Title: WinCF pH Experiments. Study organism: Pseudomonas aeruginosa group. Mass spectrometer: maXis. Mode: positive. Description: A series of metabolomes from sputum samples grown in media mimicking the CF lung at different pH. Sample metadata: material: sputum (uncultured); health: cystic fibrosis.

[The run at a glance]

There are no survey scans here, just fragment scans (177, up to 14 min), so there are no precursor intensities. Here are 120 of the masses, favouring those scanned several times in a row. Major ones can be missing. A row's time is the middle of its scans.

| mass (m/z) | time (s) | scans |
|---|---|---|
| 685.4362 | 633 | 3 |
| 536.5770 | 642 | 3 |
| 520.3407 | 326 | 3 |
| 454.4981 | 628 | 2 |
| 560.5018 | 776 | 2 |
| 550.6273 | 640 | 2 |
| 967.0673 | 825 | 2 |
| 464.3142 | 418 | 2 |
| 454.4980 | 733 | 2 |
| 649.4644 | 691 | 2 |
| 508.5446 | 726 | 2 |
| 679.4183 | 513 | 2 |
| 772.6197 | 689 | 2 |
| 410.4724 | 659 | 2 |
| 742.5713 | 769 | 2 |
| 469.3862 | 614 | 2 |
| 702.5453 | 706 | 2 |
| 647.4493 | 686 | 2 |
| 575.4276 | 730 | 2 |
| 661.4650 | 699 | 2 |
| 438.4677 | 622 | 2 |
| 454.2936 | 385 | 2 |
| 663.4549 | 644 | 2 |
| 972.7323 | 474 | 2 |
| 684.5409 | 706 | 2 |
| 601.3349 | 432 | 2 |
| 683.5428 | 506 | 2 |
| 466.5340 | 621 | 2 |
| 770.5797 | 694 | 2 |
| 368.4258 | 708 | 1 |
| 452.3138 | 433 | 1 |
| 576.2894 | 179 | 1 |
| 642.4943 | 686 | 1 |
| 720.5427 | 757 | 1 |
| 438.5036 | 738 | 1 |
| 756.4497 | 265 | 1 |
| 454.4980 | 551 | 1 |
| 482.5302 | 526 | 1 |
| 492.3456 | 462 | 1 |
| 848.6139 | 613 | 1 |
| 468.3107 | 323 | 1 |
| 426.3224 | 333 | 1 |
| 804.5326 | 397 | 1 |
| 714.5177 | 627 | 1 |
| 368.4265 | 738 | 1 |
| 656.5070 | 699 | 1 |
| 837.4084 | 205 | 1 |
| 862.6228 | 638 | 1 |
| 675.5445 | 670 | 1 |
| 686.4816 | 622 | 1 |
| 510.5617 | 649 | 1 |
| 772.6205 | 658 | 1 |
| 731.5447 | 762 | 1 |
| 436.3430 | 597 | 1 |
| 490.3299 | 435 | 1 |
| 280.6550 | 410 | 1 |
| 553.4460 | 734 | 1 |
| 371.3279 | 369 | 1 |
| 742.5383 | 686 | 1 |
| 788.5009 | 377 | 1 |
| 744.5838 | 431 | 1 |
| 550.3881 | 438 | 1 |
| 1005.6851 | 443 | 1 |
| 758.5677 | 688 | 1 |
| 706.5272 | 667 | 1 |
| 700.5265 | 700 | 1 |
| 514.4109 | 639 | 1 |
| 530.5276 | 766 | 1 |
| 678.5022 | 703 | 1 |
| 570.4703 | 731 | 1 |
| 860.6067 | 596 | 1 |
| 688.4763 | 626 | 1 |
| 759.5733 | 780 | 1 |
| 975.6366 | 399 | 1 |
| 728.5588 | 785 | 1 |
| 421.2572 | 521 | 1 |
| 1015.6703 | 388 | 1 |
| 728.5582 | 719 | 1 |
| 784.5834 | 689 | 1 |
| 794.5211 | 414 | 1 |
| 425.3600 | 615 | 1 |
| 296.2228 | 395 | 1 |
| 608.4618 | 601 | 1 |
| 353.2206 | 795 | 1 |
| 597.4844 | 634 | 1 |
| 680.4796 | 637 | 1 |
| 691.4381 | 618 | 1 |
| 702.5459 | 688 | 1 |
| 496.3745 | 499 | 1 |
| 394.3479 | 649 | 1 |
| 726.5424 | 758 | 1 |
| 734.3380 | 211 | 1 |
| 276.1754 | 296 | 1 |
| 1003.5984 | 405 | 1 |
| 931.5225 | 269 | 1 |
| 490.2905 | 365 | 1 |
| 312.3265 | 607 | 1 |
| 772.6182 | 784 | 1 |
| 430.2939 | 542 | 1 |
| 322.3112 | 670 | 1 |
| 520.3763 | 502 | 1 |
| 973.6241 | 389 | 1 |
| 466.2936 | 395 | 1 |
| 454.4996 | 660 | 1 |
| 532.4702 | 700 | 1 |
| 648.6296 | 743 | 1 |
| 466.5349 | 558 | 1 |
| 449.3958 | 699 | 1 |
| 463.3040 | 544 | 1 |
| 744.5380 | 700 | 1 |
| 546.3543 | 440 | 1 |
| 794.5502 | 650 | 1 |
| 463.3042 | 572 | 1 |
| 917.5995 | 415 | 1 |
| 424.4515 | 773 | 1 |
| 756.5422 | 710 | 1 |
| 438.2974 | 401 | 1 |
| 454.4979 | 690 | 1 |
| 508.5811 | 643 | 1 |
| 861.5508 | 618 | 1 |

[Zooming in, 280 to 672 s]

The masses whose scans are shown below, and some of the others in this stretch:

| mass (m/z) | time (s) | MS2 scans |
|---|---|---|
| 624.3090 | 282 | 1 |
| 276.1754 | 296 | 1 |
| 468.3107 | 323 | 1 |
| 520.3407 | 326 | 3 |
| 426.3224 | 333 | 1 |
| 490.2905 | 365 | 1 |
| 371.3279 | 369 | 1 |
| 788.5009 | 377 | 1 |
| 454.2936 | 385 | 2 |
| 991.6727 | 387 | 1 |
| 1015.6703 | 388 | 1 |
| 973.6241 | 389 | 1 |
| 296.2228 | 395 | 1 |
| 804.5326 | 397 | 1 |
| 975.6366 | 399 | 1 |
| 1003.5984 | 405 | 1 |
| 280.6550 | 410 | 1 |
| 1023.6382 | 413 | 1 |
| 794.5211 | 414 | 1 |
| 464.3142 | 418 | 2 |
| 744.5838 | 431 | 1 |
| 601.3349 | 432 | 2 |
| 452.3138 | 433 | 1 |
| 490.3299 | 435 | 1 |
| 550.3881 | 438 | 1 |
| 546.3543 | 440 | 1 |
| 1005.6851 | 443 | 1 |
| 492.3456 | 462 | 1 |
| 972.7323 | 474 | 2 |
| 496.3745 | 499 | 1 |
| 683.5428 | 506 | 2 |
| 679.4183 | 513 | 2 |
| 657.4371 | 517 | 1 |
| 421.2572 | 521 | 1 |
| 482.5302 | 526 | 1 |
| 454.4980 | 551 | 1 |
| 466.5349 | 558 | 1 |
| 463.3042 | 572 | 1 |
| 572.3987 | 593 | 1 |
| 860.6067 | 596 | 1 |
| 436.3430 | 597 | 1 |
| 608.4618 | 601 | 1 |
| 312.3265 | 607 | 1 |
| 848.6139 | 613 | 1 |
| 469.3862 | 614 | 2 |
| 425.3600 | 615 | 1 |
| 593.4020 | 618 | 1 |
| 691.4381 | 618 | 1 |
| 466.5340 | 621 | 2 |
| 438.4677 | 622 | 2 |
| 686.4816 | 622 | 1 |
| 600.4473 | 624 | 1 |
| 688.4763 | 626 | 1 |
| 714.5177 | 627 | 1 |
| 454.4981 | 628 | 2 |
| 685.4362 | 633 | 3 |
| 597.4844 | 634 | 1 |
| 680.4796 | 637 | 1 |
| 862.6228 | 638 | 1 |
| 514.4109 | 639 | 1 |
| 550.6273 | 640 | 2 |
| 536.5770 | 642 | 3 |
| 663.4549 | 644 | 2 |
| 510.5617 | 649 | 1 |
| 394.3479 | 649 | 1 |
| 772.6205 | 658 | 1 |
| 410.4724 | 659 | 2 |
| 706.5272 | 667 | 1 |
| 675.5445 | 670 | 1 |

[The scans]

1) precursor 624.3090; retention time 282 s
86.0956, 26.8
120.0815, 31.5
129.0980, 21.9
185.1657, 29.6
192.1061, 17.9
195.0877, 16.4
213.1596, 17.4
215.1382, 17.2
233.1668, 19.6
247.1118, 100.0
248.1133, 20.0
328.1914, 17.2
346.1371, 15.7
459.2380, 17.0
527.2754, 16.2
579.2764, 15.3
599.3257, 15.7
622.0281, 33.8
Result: Small ions: 120.0815 C8H10N+, 86.0956 C5H12N+. Possible markers: 120.0815 (phenylalanine immonium), 86.0956 (leucine or isoleucine immonium). No formula scored well. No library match.

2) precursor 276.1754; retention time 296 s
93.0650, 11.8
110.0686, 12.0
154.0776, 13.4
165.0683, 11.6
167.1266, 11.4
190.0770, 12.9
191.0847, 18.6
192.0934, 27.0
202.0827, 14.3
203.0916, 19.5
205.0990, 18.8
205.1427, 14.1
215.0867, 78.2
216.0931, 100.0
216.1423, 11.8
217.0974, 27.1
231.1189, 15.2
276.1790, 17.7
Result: Composition C20H22N+; not identified further. Some main peaks are unassigned, so the spectrum may be mixed.

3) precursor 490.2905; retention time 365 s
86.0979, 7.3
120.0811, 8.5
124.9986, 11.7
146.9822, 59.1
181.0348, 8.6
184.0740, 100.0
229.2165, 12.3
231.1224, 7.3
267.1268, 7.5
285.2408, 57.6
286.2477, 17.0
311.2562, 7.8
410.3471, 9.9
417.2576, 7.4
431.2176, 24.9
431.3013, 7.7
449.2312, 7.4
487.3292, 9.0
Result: Best ion formula, uncertain: C22H46NNaO7P+. Estimated probability 0.65.
Assigned peaks: m/z 120.0811 C8H10N+; m/z 146.9822 C2H5NaO4P+; m/z 229.2165 C14H29O2+; m/z 285.2408 C17H33O3+; m/z 431.2176 C19H37NaO7P+ loss of C3H9N

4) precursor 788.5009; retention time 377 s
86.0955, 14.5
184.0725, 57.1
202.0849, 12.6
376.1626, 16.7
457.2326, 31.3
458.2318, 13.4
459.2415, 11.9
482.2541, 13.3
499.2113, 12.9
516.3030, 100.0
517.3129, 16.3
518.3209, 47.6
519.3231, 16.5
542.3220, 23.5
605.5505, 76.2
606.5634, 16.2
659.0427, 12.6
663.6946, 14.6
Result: Small ions: 86.0955 C5H12N+. No formula scored well. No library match.

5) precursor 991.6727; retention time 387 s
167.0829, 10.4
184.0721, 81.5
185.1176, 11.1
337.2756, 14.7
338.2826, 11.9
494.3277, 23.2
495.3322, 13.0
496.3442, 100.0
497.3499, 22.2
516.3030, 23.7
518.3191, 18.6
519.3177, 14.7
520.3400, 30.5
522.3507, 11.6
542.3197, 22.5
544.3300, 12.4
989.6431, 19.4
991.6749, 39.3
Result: A weak lead: LPC 16:0, C24H50NO7P, [2M+H]+. Another ion of the same compound would help confirm this. Estimated probability 0.60.
Assigned peaks: m/z 167.0829 C6H16O3P+; m/z 185.1176 C10H17O3+; m/z 991.6749 precursor

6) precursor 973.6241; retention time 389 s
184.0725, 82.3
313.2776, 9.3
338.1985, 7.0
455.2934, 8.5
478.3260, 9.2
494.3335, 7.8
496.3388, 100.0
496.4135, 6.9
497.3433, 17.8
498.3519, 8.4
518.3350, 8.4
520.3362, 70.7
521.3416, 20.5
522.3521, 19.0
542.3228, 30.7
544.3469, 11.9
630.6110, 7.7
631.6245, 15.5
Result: No formula scored well. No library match.

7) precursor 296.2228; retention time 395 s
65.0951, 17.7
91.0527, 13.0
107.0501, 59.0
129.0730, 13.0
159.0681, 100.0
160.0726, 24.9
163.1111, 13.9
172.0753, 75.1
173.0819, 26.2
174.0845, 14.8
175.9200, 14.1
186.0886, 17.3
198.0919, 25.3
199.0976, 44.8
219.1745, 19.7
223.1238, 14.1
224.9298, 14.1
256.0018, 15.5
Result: Ion C17H30NO3+, likely [M+H]+ of C17H29NO3; structure open. Some main peaks are unassigned, so the spectrum may be mixed.

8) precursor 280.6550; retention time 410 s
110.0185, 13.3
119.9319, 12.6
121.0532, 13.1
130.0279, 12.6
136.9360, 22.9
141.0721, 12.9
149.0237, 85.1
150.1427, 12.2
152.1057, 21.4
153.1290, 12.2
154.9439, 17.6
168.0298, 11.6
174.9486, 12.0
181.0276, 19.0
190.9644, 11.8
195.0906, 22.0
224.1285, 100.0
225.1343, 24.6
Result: No formula scored well. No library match.

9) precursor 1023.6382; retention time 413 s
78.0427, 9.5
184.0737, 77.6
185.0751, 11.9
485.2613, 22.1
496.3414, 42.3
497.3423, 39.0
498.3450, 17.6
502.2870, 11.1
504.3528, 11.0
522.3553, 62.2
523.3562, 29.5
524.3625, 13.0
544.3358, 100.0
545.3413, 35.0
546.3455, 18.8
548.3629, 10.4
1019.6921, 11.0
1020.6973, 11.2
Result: No formula scored well. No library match.

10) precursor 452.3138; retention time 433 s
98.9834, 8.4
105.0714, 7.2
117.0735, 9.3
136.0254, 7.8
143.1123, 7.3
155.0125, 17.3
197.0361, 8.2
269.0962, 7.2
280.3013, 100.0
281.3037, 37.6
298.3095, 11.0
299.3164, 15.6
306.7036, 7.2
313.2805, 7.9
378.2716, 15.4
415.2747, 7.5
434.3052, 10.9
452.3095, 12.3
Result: A weak lead: LPE O-17:1, C22H46NO6P, [M+H]+. A better scan would help confirm this. Estimated probability 0.69.
Assigned peaks: m/z 98.9834 H4O4P+; m/z 197.0361 C9H10O3P+; m/z 280.3013 C19H38N+ loss of C3H9O6P; m/z 298.3095 C19H40NO+ loss of C3H7O5P; m/z 434.3052 C22H45NO5P+ loss of H2O; m/z 452.3095 precursor

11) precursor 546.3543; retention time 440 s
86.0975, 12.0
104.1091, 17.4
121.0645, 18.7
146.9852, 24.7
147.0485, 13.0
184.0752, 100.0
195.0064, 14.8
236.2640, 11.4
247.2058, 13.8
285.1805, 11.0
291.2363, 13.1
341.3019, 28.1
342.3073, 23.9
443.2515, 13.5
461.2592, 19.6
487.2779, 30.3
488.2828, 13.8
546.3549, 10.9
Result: Best ion formula, uncertain: C26H54NNaO7P+. Estimated probability 0.85. Likely class: Glycerophospholipids. A better scan would help confirm this.
Assigned peaks: m/z 121.0645 C8H9O+; m/z 247.2058 C17H27O+; m/z 443.2515 C21H41NaO6P+ loss of C5H13NO; m/z 487.2779 C23H45NaO7P+ loss of C3H9N; m/z 546.3549 precursor

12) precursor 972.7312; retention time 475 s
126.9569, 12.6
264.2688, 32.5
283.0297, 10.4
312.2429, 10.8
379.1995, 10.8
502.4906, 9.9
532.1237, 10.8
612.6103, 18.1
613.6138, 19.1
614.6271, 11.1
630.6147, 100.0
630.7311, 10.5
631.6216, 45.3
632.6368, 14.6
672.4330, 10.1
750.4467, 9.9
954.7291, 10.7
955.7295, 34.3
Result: Probably Hex2Cer 42:2;O2, C54H101NO13, as [M+H]+. Estimated probability 0.86.
Assigned peaks: m/z 264.2688 C18H34N+; m/z 283.0297 C8H11O11+; m/z 312.2429 C22H32O+•; m/z 379.1995 C20H29NO6+•; m/z 612.6103 C42H78NO+; m/z 613.6138 C39H81O4+; m/z 630.6147 C42H80NO2+; m/z 632.6368 C42H82NO2+; m/z 672.4330 C35H62NO11+; m/z 954.7291 C54H100NO12+ loss of H2O; m/z 955.7295 C54H101NO12+•

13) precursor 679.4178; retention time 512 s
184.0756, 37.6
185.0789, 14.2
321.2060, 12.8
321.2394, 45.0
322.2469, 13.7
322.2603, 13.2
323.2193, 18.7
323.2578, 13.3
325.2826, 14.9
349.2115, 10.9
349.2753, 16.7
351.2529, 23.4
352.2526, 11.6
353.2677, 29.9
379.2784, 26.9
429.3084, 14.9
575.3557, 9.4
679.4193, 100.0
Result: No formula scored well. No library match.

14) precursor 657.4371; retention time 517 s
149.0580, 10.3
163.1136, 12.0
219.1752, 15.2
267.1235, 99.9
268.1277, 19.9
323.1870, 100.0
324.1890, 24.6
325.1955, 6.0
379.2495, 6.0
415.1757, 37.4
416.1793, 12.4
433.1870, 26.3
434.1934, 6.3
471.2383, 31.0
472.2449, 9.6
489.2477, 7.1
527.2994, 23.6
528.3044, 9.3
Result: Tentatively CC(C)(C)c1cc(CCC(=O)OCC(CO)(CO)COC(=O)CCc2cc(C(C)(C)C)c(O)c(C(C)(C)C)c2)cc(C(C)(C)C)c1O or a related isomer (C39H60O8, [M+H]+). Estimated probability 0.52. Likely class: Benzene and substituted derivatives.
Assigned peaks: m/z 219.1752 C15H23O+; m/z 267.1235 C14H19O5+; m/z 323.1870 C18H27O5+; m/z 325.1955 C25H25+; m/z 379.2495 C22H35O5+; m/z 415.1757 C23H27O7+; m/z 433.1870 C23H29O8+; m/z 471.2383 C27H35O7+ loss of C12H26O; m/z 489.2477 C27H37O8+ loss of C12H24; m/z 527.2994 C31H43O7+ loss of C8H18O
Candidates for C39H60O8 [M+H]+, with the chance of each: CC(C)(C)c1cc(CCC(=O)OCC(CO)(CO)COC(=O)CCc2cc(C(C)(C)C)c(O)c(C(C)(C)C)c2)cc(C(C)(C)C)c1O: 0.43; CC(C)(C)c1cc(CCC(=O)OCC(C)(COC(=O)CCc2cc(C(C)(C)C)c(O)c(C(C)(C)C)c2)C(O)O)cc(C(C)(C)C)c1O: 0.07; none of these: 0.50

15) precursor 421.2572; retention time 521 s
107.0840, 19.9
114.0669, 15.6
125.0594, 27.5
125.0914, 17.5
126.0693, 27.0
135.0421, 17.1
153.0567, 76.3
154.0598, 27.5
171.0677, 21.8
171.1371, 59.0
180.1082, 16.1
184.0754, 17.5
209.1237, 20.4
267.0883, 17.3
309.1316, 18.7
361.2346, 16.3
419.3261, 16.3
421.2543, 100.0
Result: Best ion formula, uncertain: C22H38NaO6+. Another ion of the same compound would help confirm this. Some main peaks are unassigned, so the spectrum may be mixed.

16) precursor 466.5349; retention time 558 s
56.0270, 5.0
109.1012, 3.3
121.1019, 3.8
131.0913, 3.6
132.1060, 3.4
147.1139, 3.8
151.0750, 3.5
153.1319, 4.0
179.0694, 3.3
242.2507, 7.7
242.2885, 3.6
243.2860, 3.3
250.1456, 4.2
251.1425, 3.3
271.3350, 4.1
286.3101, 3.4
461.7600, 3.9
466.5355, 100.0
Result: Best ion formula, uncertain: C32H68N+.

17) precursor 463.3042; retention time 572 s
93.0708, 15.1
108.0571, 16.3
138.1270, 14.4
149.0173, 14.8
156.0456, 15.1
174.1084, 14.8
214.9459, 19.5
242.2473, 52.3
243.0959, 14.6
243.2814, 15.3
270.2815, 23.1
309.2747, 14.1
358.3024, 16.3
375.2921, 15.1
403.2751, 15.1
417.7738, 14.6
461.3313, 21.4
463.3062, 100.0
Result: Small ions: 138.1270 C9H16N+, 93.0708 C7H9+. No formula scored well. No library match.

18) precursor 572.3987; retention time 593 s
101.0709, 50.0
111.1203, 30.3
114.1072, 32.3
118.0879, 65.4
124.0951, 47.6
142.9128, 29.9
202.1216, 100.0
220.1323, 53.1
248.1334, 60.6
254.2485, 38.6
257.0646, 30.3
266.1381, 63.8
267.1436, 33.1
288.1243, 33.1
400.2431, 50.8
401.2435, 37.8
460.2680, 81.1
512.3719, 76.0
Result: Small ions: 101.0709 C4H9N2O+. No formula scored well. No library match.

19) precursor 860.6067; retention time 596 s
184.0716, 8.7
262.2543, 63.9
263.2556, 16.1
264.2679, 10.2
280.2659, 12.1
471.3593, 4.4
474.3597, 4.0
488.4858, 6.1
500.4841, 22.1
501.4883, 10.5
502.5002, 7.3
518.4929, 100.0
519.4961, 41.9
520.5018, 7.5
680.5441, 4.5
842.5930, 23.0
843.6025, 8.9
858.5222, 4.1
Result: A weak lead: Hex2Cer 34:2;O2, C46H85NO13, [M+H]+. Estimated probability 0.74.
Assigned peaks: m/z 262.2543 C18H32N+; m/z 264.2679 C18H34N+; m/z 471.3593 C34H47O+; m/z 500.4841 C34H62NO+; m/z 502.5002 C34H64NO+; m/z 518.4929 C34H64NO2+; m/z 680.5441 C40H74NO7+ loss of C6H12O6; m/z 842.5930 C46H84NO12+ loss of H2O

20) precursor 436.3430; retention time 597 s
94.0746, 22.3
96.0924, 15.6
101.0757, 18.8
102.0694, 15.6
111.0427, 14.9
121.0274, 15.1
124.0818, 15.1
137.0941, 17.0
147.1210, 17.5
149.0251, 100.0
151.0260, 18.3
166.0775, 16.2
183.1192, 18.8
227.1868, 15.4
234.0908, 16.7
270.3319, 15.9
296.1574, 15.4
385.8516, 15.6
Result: Best ion formula, uncertain: C26H46NO4+. Some main peaks are unassigned, so the spectrum may be mixed.

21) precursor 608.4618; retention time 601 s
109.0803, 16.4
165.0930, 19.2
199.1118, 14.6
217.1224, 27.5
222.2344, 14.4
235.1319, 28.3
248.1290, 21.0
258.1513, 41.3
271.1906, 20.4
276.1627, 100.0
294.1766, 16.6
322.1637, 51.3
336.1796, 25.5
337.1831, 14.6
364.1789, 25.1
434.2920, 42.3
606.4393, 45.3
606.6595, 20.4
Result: No formula scored well. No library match.

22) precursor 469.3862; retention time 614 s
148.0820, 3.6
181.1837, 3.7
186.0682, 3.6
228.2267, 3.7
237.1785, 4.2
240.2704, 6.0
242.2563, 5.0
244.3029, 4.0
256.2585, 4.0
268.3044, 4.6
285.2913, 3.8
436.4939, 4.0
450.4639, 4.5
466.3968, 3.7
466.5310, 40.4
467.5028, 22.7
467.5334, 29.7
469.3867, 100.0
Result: No formula scored well. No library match.

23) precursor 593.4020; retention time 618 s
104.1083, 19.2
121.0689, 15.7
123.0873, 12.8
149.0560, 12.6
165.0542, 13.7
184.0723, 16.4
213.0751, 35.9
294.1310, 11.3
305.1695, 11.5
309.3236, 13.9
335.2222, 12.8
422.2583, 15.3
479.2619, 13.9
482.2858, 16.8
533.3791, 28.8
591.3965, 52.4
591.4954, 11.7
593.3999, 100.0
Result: Mass differences fit C2H4O2 to 533.3791. No formula scored well. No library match.

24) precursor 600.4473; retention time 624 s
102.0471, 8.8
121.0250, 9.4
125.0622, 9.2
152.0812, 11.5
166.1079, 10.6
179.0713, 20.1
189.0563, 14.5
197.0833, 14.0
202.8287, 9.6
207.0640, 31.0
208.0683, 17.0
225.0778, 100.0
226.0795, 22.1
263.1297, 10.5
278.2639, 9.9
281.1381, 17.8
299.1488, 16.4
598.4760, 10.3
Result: Best ion formula, uncertain: C33H62NO8+. A better scan would help confirm this. Estimated probability 0.81.
Assigned peaks: m/z 166.1079 C6H16NO4+; m/z 197.0833 C13H11NO+•; m/z 207.0640 C11H11O4+; m/z 225.0778 C14H11NO2+•; m/z 263.1297 C18H17NO+•; m/z 281.1381 C15H21O5+; m/z 299.1488 C15H23O6+

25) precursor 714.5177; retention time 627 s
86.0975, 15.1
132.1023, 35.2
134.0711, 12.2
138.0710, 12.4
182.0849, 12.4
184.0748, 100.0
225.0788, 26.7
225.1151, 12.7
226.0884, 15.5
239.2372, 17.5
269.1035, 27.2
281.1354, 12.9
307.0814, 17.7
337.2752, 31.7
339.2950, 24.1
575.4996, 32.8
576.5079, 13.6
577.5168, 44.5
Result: Small ions: 132.1023 C6H14NO2+. No formula scored well. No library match.

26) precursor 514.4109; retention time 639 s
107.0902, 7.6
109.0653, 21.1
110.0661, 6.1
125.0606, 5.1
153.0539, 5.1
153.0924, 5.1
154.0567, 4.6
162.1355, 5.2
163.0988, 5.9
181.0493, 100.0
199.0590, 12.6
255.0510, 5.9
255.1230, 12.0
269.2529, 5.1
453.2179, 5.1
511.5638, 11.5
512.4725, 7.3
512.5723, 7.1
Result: Small ions: 125.0606 C7H9O2+, 109.0653 C7H9O+. No formula scored well. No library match.

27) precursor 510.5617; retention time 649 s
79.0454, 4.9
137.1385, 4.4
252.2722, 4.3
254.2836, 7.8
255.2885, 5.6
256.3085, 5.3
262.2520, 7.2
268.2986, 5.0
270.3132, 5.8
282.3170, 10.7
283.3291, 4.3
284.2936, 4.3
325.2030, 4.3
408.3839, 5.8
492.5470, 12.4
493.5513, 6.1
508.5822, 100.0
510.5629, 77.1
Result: Best ion formula, uncertain: C34H72NO+. A better scan would help confirm this.

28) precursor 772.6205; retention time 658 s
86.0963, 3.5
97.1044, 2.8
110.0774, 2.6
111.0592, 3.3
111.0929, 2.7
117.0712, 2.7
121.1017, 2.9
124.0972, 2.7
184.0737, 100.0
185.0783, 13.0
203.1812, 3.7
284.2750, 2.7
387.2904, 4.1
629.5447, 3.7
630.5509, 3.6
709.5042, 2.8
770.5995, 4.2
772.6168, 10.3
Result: Probably PC O-36:2, C44H86NO7P, as [M+H]+. Estimated probability 0.84.
Assigned peaks: m/z 387.2904 C25H39O3+; m/z 772.6168 precursor

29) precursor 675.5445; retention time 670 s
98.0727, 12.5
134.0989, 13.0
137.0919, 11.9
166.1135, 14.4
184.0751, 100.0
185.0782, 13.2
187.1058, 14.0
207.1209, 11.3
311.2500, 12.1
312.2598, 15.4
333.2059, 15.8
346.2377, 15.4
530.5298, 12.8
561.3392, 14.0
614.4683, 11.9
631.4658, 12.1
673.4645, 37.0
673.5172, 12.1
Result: Ion C37H76N2O6P+, likely [M+H]+ of C37H75N2O6P; structure open. Estimated probability 0.75.
Assigned peaks: m/z 137.0919 C4H13N2O3+; m/z 346.2377 C21H32NO3+; m/z 530.5298 C36H68NO+

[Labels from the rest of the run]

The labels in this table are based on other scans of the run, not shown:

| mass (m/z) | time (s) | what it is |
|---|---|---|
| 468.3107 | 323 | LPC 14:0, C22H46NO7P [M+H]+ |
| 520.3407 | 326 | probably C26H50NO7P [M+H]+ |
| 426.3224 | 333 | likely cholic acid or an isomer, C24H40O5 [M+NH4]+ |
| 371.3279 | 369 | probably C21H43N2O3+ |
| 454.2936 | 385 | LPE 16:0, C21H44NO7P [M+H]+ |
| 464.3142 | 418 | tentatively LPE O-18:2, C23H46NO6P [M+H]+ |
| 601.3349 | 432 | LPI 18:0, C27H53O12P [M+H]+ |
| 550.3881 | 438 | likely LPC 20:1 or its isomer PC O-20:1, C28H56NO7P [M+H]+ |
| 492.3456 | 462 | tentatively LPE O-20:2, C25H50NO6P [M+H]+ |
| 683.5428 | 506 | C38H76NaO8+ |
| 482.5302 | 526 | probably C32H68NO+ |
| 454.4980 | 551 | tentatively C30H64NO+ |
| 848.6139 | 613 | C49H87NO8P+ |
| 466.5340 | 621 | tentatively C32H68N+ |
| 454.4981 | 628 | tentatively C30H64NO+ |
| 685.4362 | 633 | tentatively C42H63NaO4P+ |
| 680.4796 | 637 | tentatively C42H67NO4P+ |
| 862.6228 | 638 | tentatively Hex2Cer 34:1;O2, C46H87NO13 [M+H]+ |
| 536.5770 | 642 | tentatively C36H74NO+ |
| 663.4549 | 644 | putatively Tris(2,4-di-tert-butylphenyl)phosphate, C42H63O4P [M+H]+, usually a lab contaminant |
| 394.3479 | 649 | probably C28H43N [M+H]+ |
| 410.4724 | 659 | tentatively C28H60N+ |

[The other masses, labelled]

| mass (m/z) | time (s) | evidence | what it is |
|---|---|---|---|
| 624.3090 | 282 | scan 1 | unassigned |
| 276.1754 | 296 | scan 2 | probably C20H22N+ (the spectrum may be mixed) |
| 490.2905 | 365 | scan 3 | tentatively C22H46NNaO7P+ |
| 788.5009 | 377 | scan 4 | unassigned |
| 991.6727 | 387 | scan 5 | tentatively LPC 16:0, C24H50NO7P [2M+H]+ |
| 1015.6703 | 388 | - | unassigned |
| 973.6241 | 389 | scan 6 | unassigned |
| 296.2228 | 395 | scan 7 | probably C17H29NO3 [M+H]+ (the spectrum may be mixed) |
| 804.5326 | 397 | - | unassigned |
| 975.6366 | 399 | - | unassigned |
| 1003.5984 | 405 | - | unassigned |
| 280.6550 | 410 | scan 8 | unassigned |
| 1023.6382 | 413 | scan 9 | unassigned |
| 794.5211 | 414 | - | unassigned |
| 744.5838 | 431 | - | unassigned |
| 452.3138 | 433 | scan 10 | tentatively LPE O-17:1, C22H46NO6P [M+H]+ |
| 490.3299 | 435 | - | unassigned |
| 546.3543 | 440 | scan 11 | tentatively C26H54NNaO7P+ |
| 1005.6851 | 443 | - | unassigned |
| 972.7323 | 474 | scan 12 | likely Hex2Cer 42:2;O2, C54H101NO13 [M+H]+ |
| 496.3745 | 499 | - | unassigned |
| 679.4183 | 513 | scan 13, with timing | probably [M+Na]+ of the molecule that gives 657.4371 (C39H60O8), usually a lab contaminant |
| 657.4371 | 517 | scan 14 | tentatively CC(C)(C)c1cc(CCC(=O)OCC(CO)(CO)COC(=O)CCc2cc(C(C)(C)C)c(O)c(C(C)(C)C)c2)cc(C(C)(C)C)c1O or an isomer, C39H60O8 [M+H]+, usually a lab contaminant |
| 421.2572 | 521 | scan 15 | tentatively C22H38NaO6+ (the spectrum may be mixed) |
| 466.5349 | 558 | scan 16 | tentatively C32H68N+ |
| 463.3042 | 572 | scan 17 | unassigned |
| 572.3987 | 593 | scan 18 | unassigned |
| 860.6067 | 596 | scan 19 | tentatively Hex2Cer 34:2;O2, C46H85NO13 [M+H]+ |
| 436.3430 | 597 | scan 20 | tentatively C26H46NO4+ (the spectrum may be mixed) |
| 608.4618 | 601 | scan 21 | unassigned |
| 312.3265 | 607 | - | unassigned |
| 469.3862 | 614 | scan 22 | unassigned |
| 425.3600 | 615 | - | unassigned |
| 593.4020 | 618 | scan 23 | unassigned |
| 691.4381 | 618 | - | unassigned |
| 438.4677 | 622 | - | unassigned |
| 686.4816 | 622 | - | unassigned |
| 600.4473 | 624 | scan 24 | tentatively C33H62NO8+ |
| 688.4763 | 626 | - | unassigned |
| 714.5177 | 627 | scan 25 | unassigned |
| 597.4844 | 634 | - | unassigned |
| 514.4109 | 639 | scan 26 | unassigned |
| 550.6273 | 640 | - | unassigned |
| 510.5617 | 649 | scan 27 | tentatively C34H72NO+ |
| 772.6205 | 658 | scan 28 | likely PC O-36:2, C44H86NO7P [M+H]+ |
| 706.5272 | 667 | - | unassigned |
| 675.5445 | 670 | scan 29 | probably C37H75N2O6P [M+H]+ |

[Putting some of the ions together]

- At 517 s, 2 masses probably come from one molecule, tentatively CC(C)(C)c1cc(CCC(=O)OCC(CO)(CO)COC(=O)CCc2cc(C(C)(C)C)c(O)c(C(C)(C)C)c2)cc(C(C)(C)C)c1O or an isomer (C39H60O8), usually a lab contaminant: 657.4371 [M+H]+ and 679.4183 [M+Na]+.